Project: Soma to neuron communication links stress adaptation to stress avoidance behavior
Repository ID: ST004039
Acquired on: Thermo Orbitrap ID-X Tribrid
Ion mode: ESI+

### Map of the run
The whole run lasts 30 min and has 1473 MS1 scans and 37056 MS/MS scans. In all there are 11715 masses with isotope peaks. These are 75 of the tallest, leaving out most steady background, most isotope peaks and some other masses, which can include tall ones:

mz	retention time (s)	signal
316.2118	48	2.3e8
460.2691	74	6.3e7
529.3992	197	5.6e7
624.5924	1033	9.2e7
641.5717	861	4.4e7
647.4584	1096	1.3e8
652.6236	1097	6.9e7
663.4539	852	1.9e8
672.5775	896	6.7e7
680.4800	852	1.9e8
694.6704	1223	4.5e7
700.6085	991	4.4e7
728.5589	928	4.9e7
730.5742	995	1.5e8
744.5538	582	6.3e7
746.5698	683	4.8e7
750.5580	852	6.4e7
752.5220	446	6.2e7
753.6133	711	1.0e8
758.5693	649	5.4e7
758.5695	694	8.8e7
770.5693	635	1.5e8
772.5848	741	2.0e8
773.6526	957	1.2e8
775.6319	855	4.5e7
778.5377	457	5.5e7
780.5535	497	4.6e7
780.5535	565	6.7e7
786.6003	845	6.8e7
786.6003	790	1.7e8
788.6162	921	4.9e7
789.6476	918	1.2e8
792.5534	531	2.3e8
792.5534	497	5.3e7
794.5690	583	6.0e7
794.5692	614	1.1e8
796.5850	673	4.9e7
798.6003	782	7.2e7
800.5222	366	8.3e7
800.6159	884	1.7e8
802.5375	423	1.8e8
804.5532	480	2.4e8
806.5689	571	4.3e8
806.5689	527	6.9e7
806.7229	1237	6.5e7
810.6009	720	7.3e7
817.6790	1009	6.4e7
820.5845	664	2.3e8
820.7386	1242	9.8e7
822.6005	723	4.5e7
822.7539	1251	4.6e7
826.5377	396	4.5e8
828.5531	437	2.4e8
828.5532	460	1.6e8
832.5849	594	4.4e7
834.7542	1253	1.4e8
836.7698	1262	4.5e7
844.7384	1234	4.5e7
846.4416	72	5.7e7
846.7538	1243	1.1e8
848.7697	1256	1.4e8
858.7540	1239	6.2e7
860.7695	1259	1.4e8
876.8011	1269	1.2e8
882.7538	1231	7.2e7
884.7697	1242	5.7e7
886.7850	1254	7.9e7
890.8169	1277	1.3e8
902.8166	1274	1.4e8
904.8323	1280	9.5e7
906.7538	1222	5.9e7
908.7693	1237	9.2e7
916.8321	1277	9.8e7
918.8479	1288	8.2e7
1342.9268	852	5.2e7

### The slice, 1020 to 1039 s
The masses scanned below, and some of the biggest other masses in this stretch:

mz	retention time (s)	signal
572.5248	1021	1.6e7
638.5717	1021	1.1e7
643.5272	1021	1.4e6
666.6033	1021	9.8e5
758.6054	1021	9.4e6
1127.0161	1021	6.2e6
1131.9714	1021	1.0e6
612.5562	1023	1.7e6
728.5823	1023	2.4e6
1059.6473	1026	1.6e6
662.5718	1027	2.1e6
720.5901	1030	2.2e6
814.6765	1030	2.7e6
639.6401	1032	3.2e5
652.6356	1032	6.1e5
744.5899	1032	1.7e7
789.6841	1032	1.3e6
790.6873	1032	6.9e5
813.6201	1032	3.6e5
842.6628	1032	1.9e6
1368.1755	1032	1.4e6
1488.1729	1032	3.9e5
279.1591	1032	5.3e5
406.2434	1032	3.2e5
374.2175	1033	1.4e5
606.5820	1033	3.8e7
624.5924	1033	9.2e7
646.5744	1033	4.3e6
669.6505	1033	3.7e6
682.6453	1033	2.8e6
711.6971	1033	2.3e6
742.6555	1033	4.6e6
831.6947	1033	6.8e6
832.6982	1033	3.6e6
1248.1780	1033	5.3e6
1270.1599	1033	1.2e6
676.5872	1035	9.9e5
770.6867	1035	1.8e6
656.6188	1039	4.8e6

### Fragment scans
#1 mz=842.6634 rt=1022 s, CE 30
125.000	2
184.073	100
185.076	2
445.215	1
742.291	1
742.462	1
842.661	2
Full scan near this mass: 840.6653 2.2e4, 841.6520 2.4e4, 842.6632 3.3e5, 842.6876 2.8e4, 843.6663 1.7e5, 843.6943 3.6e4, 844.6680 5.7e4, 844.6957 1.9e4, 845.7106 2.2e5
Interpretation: Fragments are those of a phosphatidylcholine. Mass fits PC 40:2, C48H92NO8P, as [M+H]+.
Annotated peaks:
- 842.661: C48H93NO8P+ precursor
- 184.073: C5H15NO4P+

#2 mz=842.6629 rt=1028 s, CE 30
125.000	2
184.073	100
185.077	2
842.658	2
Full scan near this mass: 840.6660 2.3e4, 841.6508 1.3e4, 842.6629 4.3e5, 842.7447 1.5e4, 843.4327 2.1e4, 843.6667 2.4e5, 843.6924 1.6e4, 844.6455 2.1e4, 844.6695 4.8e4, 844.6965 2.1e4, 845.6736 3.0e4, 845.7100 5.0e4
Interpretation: Likely formula C48H92NO8P ([M+H]+, ion C48H93NO8P+). Likely class: Glycerophospholipids.
Annotated peaks:
- 842.658: C48H93NO8P+ precursor
- 184.073: C5H15NO4P+

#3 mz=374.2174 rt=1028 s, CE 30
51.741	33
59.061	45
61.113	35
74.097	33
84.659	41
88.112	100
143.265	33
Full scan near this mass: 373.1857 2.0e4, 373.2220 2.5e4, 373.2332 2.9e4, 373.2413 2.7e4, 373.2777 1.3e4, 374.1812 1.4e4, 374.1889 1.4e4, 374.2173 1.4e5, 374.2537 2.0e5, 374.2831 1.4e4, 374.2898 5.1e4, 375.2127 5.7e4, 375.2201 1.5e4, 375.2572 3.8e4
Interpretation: Ion formula probably C18H32NO7+. A better scan would help confirm this. Much of the strong signal is not assigned to this ion. The spectrum may be mixed.

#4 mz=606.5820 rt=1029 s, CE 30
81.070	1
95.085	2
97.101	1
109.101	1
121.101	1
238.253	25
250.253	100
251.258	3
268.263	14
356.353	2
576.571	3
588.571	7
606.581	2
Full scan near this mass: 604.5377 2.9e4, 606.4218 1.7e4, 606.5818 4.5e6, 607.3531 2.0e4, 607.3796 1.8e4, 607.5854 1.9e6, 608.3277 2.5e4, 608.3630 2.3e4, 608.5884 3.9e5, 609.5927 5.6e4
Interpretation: Lipid Cer 39:2;O2 (C39H75NO3, [M+H]+); chains and positions are not fixed.
Annotated peaks:
- 606.581: C39H76NO3+ precursor
- 588.571: C39H74NO2+
- 268.263: C17H34NO+
- 250.253: C17H32N+
- 238.253: C16H32N+

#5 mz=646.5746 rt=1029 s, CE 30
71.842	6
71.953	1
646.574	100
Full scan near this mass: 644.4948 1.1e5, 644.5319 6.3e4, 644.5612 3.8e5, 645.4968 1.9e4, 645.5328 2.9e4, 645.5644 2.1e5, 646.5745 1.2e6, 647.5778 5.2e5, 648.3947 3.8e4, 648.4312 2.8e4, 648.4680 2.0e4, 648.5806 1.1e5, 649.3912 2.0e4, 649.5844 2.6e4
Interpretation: Composition C39H77NNaO4+; not identified further. Another ion of the same compound would help confirm this.

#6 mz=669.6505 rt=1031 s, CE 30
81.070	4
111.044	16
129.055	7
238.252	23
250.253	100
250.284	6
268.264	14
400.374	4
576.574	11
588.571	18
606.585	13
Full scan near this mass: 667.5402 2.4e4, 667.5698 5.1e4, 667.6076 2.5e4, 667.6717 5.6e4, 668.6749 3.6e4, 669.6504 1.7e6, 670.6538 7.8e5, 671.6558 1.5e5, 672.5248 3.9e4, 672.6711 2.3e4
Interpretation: Likely the lipid Cer 41:1;O3 (C41H81NO4, [M+NH4]+).
Annotated peaks:
- 588.571: C39H74NO2+
- 268.264: C17H34NO+
- 250.253: C17H32N+
- 238.252: C16H32N+
- 129.055: C6H9O3+
- 111.044: C6H7O2+
- 81.070: C6H9+

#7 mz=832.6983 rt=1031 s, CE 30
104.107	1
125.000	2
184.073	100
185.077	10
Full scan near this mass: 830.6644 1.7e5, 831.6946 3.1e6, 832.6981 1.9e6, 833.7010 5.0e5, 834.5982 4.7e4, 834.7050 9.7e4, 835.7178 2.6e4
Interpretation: Tentatively the lipid SM 42:1;O3 (C47H95N2O7P, [M+H]+). What was isolated is the M+1 isotope of that ion.

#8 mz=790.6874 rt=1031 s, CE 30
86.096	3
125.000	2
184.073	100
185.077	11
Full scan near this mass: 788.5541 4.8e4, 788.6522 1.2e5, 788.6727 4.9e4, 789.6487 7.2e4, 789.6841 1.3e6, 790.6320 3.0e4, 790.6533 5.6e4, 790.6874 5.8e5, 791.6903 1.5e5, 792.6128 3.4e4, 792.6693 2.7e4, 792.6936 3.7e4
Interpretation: Lipid SM 40:0;O2 (C45H93N2O6P, [M+H]+); chains and positions are not fixed. What was isolated is the M+1 isotope of that ion.

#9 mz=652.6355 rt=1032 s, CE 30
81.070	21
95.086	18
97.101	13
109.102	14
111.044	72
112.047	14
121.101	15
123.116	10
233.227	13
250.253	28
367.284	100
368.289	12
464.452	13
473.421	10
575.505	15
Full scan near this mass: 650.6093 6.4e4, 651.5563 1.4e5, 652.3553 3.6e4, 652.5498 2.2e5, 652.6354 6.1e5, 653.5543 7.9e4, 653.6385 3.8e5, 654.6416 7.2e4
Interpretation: Fragments with one fitting formula: 121.101 C9H13+, 111.044 C6H7O2+, 97.101 C7H13+, 95.086 C7H11+, 81.070 C6H9+. No formula scored well. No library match.

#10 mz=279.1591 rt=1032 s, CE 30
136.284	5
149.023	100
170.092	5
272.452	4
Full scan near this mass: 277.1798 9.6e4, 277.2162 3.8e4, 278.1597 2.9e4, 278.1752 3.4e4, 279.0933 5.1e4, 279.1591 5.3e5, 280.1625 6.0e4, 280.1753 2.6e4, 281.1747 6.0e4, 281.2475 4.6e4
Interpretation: Composition C16H23O4+; not identified further. Likely class: Benzene and substituted derivatives. A better scan would help confirm this.
Structure candidates for C16H22O4 [M+H]+, most likely first:
- 0.23 Dibutyl phthalate, CCCCOC(=O)c1ccccc1C(=O)OCCCC
- 0.07 Diisobutyl phthalate, CC(C)COC(=O)c1ccccc1C(=O)OCC(C)C
- 0.05 Octyl hydrogen phthalate, CCCCCCCCOC(=O)c1ccccc1C(=O)O
- 0.65 other
Annotated peaks:
- 149.023: C8H5O3+

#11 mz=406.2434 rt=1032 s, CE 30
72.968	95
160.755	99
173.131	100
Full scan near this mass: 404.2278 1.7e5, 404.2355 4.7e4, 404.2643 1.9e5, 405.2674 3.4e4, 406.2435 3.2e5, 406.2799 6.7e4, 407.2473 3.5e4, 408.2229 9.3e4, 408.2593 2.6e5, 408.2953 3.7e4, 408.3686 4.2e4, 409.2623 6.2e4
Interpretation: Ion formula probably C19H36NO8+. A better scan would help confirm this. Much of the strong signal is not assigned to this ion.

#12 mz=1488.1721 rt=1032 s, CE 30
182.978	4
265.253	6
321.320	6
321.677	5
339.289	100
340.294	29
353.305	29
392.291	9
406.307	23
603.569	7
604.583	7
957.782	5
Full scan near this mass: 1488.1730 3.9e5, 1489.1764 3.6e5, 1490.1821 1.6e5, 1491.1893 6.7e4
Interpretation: Ion formula probably C84H165N2O14P2+.
Annotated peaks:
- 406.307: C21H45NO4P+
- 353.305: C22H41O3+
- 339.289: C21H39O3+

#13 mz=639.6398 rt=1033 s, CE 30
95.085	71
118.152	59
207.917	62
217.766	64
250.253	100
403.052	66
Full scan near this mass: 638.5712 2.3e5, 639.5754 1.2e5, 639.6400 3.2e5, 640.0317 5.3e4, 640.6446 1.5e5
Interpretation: Tentatively the lipid Cer 40:1;O2 (C40H79NO3, [M+NH4]+). Much of the strong signal is not assigned to this ion.

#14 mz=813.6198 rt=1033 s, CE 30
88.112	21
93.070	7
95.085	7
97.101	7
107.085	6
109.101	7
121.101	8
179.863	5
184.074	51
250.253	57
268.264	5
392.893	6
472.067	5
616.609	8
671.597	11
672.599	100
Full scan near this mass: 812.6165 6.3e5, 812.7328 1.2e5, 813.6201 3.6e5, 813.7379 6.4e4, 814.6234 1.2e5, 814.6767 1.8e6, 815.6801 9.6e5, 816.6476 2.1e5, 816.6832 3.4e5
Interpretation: Composition C46H87NO8P+; not identified further. Likely class: Glycerophospholipids. What was isolated is the M+1 isotope of that ion.

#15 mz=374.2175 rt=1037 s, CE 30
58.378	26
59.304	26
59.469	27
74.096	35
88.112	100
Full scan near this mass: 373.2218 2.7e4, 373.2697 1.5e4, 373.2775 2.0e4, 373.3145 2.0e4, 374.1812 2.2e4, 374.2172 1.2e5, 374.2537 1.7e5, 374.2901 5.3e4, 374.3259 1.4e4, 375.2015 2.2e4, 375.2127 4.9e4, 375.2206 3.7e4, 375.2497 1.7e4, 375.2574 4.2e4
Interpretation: Ion formula probably C18H32NO7+. A better scan would help confirm this. The spectrum may be mixed.
Annotated peaks:
- 88.112: C5H14N+
- 74.096: C4H12N+

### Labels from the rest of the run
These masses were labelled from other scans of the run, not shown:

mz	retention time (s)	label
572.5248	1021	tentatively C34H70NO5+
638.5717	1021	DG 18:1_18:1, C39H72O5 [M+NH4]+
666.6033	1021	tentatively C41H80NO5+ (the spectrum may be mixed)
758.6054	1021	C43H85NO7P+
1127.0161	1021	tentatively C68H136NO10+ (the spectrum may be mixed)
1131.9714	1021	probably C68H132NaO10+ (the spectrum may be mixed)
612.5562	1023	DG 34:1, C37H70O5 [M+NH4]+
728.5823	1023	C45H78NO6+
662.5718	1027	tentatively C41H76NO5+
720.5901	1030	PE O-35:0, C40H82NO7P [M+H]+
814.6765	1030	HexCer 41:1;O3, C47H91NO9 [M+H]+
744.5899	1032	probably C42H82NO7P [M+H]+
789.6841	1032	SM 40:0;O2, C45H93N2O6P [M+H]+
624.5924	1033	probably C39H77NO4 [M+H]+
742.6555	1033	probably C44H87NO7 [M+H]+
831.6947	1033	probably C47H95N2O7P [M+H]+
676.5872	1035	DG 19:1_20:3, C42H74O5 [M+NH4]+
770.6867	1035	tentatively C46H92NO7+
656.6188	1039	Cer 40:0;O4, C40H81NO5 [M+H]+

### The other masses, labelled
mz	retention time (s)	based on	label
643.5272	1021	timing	probably [M+Na]+ of the molecule that gives 638.5717 (DG 18:1_18:1)
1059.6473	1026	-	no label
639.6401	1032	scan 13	tentatively Cer 40:1;O2, C40H79NO3 [M+NH4]+ (the spectrum may be mixed)
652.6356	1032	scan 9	no label
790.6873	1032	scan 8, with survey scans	probably an isotope peak of 789.6841
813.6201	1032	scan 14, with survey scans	probably an isotope peak of 812.6164
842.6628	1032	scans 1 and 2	PC 40:2, C48H92NO8P [M+H]+
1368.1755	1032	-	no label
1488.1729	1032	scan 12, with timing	probably [2M+H]+ of the molecule that gives 744.5899 (C42H82NO7P)
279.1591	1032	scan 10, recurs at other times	probably C16H23O4+ (perhaps background, or a peak's tail)
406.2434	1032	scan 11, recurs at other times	tentatively C19H36NO8+ (the spectrum may be mixed) (perhaps background, or a peak's tail)
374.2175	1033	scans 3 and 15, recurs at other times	tentatively C18H32NO7+ (the spectrum may be mixed) (perhaps background, or a peak's tail)
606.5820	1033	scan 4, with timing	Cer 39:2;O2, C39H75NO3 [M+H]+, though it may just be [M+H-H2O]+ of the molecule that gives 624.5924 (C39H77NO4)
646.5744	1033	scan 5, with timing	probably [M+Na]+ of the molecule that gives 624.5924 (C39H77NO4)
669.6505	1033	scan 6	likely Cer 41:1;O3, C41H81NO4 [M+NH4]+
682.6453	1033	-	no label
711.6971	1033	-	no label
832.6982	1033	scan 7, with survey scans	probably an isotope peak of 831.6947
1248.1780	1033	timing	probably [2M+H]+ of the molecule that gives 624.5924 (C39H77NO4)
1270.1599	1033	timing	probably [2M+Na]+ of the molecule that gives 624.5924 (C39H77NO4)

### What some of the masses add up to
- At 1021 s, 2 masses probably come from one molecule, DG 18:1_18:1 (C39H72O5): 638.5717 [M+NH4]+ and 643.5272 [M+Na]+.
- At 1032 s, 2 masses probably come from one molecule, C42H82NO7P: 744.5899 [M+H]+ and 1488.1729 [2M+H]+.
- At 1033 s, 4 masses probably come from one molecule, C39H77NO4: 624.5924 [M+H]+, 646.5744 [M+Na]+, 1248.1780 [2M+H]+ and 1270.1599 [2M+Na]+.